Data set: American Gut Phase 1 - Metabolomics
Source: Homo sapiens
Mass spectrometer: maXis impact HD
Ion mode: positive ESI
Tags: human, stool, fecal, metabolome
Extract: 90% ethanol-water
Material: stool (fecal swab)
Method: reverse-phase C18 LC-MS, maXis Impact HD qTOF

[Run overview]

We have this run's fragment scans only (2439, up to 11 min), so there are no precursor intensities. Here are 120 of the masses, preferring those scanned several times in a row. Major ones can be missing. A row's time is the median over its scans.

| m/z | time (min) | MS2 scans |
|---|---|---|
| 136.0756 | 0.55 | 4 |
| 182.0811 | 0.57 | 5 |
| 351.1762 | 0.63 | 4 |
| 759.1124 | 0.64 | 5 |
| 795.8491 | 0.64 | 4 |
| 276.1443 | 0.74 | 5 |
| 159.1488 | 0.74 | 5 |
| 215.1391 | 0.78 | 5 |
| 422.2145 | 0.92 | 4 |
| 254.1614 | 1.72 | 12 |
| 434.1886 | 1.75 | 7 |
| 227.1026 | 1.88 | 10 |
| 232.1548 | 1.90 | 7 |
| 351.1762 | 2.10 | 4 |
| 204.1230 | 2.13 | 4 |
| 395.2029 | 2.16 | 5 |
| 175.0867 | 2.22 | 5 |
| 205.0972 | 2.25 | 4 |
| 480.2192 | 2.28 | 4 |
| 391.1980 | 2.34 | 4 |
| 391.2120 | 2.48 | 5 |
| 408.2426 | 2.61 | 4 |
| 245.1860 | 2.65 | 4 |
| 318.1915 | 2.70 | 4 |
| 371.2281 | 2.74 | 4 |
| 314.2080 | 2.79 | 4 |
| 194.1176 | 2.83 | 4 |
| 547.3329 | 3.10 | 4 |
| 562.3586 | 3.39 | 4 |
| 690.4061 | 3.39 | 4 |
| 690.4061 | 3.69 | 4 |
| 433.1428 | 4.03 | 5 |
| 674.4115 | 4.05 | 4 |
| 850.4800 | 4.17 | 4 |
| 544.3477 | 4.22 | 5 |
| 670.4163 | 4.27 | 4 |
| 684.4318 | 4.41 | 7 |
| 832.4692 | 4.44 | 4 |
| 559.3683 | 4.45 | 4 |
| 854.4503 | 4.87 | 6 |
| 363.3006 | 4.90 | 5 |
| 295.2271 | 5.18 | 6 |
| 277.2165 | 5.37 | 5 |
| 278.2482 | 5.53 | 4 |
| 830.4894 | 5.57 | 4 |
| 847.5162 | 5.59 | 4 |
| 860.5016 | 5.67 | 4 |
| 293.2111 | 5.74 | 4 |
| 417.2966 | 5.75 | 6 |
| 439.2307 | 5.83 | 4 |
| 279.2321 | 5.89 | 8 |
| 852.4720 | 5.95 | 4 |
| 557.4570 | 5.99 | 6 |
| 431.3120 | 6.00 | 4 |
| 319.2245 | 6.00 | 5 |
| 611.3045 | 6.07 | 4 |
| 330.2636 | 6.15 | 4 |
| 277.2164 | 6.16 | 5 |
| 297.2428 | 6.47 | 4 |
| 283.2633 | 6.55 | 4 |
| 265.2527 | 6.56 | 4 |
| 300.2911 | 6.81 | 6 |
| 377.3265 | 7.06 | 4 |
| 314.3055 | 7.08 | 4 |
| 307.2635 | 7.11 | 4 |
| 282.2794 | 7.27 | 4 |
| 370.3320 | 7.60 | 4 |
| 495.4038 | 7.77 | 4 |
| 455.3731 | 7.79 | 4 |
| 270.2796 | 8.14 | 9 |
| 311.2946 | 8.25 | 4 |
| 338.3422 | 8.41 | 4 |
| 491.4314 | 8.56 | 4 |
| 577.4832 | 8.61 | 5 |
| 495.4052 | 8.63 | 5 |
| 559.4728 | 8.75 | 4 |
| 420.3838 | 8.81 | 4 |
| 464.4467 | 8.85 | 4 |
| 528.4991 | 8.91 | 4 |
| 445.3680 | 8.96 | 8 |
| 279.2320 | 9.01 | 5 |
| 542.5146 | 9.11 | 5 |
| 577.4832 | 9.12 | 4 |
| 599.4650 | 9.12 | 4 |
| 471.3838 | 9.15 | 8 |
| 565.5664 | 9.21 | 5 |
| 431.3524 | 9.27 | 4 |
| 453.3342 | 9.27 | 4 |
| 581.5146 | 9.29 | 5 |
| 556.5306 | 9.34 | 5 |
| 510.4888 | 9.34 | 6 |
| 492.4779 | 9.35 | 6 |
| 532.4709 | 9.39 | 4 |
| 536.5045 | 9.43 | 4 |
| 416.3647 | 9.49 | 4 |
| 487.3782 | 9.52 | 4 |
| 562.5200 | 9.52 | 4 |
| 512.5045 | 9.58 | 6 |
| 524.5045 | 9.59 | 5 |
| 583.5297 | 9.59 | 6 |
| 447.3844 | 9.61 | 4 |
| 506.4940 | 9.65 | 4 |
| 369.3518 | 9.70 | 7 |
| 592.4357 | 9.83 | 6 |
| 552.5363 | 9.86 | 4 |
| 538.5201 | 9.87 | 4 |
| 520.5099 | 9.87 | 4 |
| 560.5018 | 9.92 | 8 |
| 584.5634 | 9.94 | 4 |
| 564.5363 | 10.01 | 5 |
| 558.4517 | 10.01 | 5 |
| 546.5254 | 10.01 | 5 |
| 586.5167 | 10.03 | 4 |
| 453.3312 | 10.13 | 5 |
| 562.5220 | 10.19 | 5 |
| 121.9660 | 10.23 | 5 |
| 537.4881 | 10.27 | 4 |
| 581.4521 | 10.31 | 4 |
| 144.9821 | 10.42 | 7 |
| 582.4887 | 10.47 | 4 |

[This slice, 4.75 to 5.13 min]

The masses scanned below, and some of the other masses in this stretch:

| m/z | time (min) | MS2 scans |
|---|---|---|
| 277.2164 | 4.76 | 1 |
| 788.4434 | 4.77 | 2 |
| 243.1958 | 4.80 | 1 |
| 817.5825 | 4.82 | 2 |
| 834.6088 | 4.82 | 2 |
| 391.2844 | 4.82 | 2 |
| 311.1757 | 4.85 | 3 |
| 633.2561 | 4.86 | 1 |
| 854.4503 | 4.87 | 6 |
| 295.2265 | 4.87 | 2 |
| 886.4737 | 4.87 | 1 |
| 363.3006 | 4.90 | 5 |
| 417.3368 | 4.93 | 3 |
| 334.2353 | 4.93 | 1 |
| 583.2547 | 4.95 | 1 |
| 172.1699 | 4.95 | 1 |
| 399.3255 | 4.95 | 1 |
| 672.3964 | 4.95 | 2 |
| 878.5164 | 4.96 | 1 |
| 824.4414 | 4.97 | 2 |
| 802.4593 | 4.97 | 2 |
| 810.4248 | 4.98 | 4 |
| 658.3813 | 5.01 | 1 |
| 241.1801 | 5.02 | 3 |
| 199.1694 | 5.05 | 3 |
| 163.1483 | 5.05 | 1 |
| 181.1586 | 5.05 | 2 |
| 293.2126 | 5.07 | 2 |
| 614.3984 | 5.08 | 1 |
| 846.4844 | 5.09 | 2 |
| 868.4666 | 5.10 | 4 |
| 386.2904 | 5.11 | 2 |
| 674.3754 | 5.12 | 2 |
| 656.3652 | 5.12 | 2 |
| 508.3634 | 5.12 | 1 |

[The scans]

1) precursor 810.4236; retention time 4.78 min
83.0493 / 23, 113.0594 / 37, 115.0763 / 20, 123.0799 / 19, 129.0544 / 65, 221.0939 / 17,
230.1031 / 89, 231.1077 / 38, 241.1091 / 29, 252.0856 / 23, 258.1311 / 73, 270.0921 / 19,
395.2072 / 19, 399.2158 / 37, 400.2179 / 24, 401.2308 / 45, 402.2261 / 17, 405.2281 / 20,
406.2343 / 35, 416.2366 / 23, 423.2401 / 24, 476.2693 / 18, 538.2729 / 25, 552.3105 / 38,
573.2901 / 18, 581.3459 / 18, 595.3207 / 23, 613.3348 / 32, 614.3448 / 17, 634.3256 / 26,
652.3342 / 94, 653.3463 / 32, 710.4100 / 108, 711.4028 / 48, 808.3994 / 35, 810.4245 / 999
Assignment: By mass alone: 129.0544 C6H9O3+, 123.0799 C8H11O+, 113.0594 C6H9O2+, 83.0493 C5H7O+. No formula scored well. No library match.

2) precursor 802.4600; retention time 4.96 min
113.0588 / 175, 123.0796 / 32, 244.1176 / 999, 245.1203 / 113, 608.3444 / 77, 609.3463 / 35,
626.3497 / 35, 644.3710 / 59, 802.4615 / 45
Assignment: Likely formula C40H67NO15 ([M+H]+, ion C40H68NO15+). Confidence 0.83.
Fragment ions:
  113.0588: C6H9O2+
  244.1176: C11H18NO5+
  802.4615: C40H68NO15+ (precursor)

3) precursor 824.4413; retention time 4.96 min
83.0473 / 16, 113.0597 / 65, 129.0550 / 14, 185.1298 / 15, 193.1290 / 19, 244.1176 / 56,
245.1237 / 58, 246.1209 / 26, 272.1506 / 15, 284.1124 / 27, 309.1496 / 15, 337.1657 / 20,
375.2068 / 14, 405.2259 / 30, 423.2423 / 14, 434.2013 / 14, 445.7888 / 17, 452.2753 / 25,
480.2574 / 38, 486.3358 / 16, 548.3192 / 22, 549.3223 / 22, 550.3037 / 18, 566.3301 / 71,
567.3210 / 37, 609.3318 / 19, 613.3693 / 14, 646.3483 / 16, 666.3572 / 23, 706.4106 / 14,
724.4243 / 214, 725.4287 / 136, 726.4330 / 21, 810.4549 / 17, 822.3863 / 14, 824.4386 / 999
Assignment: Comes out with scan 2, and together they fit one molecule, C40H67NO15, as [M+H]+ there and [M+Na]+ here. The ion is then C40H67NNaO15+.
Fragment ions:
  83.0473: C3H8NaO+
  113.0597: C6H9O2+
  129.0550: C6H9O3+
  244.1176: C11H18NO5+
  284.1124: C13H18NO6+
  405.2259: C23H33O6+
  434.2013: C19H32NO10+
  452.2753: C26H39NNaO4+
  549.3223: C25H50NaO11+
  550.3037: C22H48NO14+
  613.3693: C34H54NaO8+
  706.4106: C36H61NNaO11+ (loss of C4H6O4)
  725.4287: C35H65O15+ (loss of C5H2NNa)
  824.4386: C40H67NNaO15+ (precursor)

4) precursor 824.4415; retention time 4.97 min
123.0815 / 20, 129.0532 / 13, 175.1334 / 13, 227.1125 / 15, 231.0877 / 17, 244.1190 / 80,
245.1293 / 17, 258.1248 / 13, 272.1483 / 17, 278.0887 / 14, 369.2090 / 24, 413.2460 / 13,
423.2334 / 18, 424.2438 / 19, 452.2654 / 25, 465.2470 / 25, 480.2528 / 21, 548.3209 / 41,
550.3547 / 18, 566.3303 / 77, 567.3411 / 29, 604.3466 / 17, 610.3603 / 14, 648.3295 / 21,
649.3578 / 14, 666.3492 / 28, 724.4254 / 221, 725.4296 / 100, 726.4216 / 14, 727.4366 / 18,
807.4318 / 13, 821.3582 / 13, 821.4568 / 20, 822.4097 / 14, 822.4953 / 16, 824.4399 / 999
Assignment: Appears at about the same time as scan 2, and together they fit one molecule, C40H67NO15, as [M+H]+ there and [M+Na]+ here. The ion is then C40H67NNaO15+.
Fragment ions:
  175.1334: C9H19O3+
  227.1125: C8H19O7+
  272.1483: C13H22NO5+
  369.2090: C26H27NO+•
  413.2460: C29H33O2+
  423.2334: C21H36NaO7+
  424.2438: C24H35NNaO4+
  465.2470: C25H37O8+
  548.3209: C30H46NO8+
  550.3547: C25H53NNaO10+
  567.3411: C30H49NO9+•
  649.3578: C35H53O11+
  666.3492: C34H52NO12+
  824.4399: C40H67NNaO15+ (precursor)

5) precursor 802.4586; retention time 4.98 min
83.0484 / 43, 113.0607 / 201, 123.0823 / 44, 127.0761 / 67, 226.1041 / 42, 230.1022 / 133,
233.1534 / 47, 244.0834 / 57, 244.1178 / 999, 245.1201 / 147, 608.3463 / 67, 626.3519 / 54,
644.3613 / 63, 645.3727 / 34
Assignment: Likely formula C40H67NO15 ([M+H]+, ion C40H68NO15+). Confidence 0.81.
Fragment ions:
  83.0484: C5H7O+
  230.1022: C10H16NO5+
  233.1534: C15H21O2+
  244.1178: C11H18NO5+
  608.3463: C25H54NO15+ (loss of C15H14)
  626.3519: C32H52NO11+ (loss of C8H16O4)
  644.3613: C32H54NO12+ (loss of C8H14O3)

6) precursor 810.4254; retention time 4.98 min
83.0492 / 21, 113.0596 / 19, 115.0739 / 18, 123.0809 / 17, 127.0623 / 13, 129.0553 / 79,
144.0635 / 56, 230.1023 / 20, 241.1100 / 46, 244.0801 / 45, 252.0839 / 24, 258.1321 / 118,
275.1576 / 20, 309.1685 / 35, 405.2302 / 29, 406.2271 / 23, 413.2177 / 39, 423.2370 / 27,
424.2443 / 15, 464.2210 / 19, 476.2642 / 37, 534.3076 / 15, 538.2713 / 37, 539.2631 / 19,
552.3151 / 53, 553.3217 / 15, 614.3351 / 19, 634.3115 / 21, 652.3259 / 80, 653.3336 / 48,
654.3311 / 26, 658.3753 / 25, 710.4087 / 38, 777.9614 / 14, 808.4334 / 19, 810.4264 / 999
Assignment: By mass alone: 113.0596 C6H9O2+, 83.0492 C5H7O+. No formula scored well. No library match.

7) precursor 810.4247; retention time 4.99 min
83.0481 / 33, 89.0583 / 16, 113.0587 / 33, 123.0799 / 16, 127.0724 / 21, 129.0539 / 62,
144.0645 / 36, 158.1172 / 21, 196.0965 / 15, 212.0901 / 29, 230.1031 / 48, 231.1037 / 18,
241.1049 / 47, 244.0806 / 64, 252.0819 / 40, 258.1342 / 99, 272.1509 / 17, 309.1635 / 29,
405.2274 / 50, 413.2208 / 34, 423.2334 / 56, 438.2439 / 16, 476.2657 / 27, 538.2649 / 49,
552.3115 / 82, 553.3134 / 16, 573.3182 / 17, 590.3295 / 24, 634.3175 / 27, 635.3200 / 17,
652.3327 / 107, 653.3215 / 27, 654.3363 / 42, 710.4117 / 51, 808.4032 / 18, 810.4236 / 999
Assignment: By mass alone: 158.1172 C8H16NO2+, 123.0799 C8H11O+. No formula scored well. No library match.

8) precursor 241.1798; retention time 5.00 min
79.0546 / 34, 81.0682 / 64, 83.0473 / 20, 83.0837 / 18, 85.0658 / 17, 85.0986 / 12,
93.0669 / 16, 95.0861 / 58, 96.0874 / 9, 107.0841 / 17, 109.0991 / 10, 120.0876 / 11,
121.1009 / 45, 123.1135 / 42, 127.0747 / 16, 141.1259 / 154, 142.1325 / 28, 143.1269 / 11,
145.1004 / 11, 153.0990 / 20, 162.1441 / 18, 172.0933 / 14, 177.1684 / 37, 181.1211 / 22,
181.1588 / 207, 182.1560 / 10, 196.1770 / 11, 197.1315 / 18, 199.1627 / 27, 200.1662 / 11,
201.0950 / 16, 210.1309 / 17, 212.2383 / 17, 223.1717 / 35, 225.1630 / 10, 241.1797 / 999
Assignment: Ion formula probably C14H25O3+. This scan alone may not settle the call.

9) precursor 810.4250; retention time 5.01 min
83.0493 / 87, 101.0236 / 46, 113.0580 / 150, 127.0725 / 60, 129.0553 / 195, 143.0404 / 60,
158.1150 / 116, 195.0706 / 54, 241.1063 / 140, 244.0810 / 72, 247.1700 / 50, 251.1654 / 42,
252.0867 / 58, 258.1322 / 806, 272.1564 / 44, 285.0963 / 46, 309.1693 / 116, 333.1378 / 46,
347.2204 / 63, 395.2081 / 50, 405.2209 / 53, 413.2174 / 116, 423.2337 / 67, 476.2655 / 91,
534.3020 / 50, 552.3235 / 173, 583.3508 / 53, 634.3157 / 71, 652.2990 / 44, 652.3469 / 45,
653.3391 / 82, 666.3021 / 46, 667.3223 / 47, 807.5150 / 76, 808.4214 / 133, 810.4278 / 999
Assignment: By mass alone: 101.0236 C4H5O3+, 83.0493 C5H7O+. No formula scored well. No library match.

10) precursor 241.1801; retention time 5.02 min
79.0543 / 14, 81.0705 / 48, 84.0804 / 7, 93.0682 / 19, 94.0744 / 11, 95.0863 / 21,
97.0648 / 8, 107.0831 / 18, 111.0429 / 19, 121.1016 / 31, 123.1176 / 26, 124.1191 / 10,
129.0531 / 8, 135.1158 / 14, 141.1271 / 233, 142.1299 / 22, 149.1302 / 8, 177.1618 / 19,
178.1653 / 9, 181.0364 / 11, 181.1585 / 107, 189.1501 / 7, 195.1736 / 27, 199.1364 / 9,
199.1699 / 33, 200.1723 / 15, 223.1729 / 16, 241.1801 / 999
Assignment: Ion formula probably C14H25O3+. This scan alone may not settle the call. Confidence 0.89.
Fragment ions:
  79.0543: C6H7+ (loss of C8H18O3)
  81.0705: C6H9+ (loss of C8H16O3)
  95.0863: C7H11+ (loss of C7H14O3)
  111.0429: C6H7O2+ (loss of C8H18O)
  121.1016: C9H13+ (loss of C5H12O3)
  135.1158: C10H15+ (loss of C4H10O3)
  141.1271: C9H17O+ (loss of C5H8O2)
  181.1585: C12H21O+ (loss of C2H4O2)
  195.1736: C13H23O+ (loss of CH2O2)
  241.1801: C14H25O3+ (precursor)

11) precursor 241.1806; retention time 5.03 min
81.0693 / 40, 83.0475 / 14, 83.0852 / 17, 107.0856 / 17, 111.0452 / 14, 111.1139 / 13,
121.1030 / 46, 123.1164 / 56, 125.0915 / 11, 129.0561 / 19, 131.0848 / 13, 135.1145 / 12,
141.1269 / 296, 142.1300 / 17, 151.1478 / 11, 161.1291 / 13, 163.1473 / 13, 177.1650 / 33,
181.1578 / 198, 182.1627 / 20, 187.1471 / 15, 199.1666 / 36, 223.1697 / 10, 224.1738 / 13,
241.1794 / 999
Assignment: Likely formula C14H24O3 ([M+H]+, ion C14H25O3+). Confidence 0.84.
Fragment ions:
  81.0693: C6H9+ (loss of C8H16O3)
  83.0852: C6H11+ (loss of C8H14O3)
  107.0856: C8H11+ (loss of C6H14O3)
  123.1164: C9H15+ (loss of C5H10O3)
  131.0848: C10H11+
  141.1269: C9H17O+ (loss of C5H8O2)
  163.1473: C12H19+ (loss of C2H6O3)
  181.1578: C12H21O+ (loss of C2H4O2)
  187.1471: C14H19+ (loss of 3 H2O)
  241.1794: C14H25O3+ (precursor)
Structure candidates for C14H24O3 [M+H]+, most likely first:
  CCCCCCCCC(=O)CC1CCC(=O)O1 (in silico) (19%)
  other (81%)

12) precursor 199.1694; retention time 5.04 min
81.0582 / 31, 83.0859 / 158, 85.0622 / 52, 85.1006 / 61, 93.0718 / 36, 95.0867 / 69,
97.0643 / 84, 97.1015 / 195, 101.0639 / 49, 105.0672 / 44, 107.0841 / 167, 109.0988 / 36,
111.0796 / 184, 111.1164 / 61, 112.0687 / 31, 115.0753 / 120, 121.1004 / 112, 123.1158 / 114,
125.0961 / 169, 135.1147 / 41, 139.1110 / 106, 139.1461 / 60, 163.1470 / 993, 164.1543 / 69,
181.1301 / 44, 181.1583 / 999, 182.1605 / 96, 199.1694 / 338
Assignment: Ion formula C12H23O2+; adduct and structure open. Possibly formed in the source. Confidence 1.00.
Fragment ions:
  83.0859: C6H11+ (loss of C6H12O2)
  85.1006: C6H13+ (loss of C6H10O2)
  97.0643: C6H9O+ (loss of C6H14O)
  97.1015: C7H13+ (loss of C5H10O2)
  111.0796: C7H11O+ (loss of C5H12O)
  111.1164: C8H15+ (loss of C4H8O2)
  115.0753: C6H11O2+ (loss of C6H12)
  121.1004: C9H13+
  123.1158: C9H15+ (loss of C3H8O2)
  125.0961: C8H13O+ (loss of C4H10O)
  139.1110: C9H15O+ (loss of C3H8O)
  163.1470: C12H19+ (loss of 2 H2O)
  181.1583: C12H21O+ (loss of H2O)
  199.1694: C12H23O2+ (precursor)

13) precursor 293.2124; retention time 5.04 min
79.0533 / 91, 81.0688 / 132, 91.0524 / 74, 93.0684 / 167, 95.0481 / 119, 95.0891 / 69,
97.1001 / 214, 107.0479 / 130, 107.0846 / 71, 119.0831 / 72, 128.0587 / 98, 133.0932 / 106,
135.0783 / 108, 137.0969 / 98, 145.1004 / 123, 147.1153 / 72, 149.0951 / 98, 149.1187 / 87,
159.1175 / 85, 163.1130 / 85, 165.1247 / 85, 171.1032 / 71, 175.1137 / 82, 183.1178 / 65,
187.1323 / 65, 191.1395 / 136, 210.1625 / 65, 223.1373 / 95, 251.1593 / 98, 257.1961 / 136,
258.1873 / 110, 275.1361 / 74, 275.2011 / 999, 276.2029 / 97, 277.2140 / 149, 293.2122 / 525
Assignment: Ion formula probably C18H29O3+. This scan alone may not settle the call.

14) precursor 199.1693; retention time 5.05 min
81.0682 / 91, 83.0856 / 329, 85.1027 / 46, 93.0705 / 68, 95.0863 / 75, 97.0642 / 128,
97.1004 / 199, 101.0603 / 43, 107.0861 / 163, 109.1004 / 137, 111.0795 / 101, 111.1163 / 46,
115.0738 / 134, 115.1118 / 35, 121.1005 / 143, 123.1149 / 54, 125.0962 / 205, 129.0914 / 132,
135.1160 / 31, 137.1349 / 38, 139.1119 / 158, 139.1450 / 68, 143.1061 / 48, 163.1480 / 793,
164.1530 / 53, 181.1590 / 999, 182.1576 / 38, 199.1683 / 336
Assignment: Ion formula C12H23O2+; adduct and structure open. Possibly formed in the source. Confidence 1.00.
Fragment ions:
  83.0856: C6H11+ (loss of C6H12O2)
  93.0705: C7H9+
  95.0863: C7H11+ (loss of C5H12O2)
  97.0642: C6H9O+ (loss of C6H14O)
  97.1004: C7H13+ (loss of C5H10O2)
  101.0603: C5H9O2+ (loss of C7H14)
  107.0861: C8H11+
  109.1004: C8H13+ (loss of C4H10O2)
  111.0795: C7H11O+ (loss of C5H12O)
  111.1163: C8H15+ (loss of C4H8O2)
  121.1005: C9H13+
  125.0962: C8H13O+ (loss of C4H10O)
  129.0914: C7H13O2+ (loss of C5H10)
  139.1119: C9H15O+ (loss of C3H8O)
  143.1061: C8H15O2+ (loss of C4H8)
  163.1480: C12H19+ (loss of 2 H2O)
  181.1590: C12H21O+ (loss of H2O)
  199.1683: C12H23O2+ (precursor)

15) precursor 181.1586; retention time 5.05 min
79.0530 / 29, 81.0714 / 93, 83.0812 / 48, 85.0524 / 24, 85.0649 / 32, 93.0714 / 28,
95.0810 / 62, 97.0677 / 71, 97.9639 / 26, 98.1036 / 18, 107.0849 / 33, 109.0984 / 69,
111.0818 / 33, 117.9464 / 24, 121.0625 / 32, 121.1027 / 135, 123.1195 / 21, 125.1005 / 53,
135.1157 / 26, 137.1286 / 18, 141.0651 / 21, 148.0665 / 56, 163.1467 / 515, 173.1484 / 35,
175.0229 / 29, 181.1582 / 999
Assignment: Ion formula C12H21O+; adduct and structure open. This scan alone may not settle the call.

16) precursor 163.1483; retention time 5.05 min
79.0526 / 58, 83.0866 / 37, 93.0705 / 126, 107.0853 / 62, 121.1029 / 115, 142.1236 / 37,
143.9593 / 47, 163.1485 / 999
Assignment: Ion formula C12H19+; adduct and structure open. This scan alone may not settle the call.

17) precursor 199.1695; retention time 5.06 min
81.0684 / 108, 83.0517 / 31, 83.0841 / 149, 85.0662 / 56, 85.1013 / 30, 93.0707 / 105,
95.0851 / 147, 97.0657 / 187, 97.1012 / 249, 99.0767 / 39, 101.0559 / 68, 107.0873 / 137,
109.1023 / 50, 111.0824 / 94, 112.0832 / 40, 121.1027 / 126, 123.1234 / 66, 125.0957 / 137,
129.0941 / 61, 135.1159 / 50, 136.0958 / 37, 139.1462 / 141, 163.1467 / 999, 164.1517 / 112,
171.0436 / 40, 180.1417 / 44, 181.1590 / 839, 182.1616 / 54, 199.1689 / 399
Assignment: Ion formula C12H23O2+; adduct and structure open. This scan alone may not settle the call.

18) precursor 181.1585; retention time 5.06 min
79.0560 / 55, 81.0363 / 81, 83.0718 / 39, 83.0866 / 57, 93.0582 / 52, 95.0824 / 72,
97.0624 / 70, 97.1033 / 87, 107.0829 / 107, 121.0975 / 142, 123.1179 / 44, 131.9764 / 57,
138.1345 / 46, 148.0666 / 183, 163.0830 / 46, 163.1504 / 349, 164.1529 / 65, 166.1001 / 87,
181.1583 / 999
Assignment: Ion formula C12H21O+; adduct and structure open. Possibly formed in the source.

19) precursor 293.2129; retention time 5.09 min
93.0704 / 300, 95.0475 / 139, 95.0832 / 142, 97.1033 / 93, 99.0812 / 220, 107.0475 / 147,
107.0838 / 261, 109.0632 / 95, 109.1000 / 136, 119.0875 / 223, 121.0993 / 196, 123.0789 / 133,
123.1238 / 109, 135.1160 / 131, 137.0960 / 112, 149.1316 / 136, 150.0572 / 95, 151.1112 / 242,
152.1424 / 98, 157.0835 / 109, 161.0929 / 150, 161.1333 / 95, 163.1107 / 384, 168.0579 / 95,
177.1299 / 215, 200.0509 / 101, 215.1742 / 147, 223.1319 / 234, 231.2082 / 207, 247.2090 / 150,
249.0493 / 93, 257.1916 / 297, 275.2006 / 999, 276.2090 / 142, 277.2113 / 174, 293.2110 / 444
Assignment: Losses from the precursor: 2 H2O to 257.1916. By mass alone: 137.0960 C9H13O+. No formula scored well. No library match.

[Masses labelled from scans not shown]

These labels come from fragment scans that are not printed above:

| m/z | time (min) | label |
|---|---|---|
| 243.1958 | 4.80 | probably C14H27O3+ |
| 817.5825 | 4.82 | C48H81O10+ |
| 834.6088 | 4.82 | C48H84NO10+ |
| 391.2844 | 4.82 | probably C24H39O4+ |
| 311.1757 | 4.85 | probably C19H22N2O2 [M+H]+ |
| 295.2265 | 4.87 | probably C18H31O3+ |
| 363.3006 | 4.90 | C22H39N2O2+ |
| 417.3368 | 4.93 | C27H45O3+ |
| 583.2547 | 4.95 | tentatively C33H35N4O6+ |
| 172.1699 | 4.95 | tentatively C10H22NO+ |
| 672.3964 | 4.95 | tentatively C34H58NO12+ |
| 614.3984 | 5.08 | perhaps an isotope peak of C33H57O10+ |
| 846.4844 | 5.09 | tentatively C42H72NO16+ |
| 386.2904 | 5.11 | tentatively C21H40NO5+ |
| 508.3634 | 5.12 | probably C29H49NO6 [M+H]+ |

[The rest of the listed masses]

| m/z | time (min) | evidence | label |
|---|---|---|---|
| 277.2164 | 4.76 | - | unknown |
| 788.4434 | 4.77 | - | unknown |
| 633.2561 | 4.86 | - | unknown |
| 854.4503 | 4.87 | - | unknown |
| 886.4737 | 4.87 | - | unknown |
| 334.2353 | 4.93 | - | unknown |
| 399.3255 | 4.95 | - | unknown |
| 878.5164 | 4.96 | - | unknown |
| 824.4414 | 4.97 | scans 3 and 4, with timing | probably [M+Na]+ of the molecule that gives 802.4593 (C40H67NO15) |
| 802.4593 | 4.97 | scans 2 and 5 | probably C40H67NO15 [M+H]+ |
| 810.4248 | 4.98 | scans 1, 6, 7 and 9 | unknown |
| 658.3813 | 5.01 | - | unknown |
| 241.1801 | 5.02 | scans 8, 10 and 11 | probably C14H24O3 [M+H]+ |
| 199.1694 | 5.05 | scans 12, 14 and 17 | C12H23O2+ |
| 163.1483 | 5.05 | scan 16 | probably C12H19+ |
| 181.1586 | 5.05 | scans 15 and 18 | probably C12H21O+ |
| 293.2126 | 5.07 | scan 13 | tentatively C18H29O3+ |
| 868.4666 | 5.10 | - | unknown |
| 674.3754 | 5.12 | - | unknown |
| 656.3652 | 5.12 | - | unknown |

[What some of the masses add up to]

- At 4.97 min, 2 masses probably come from one molecule, C40H67NO15: 802.4593 [M+H]+ and 824.4414 [M+Na]+.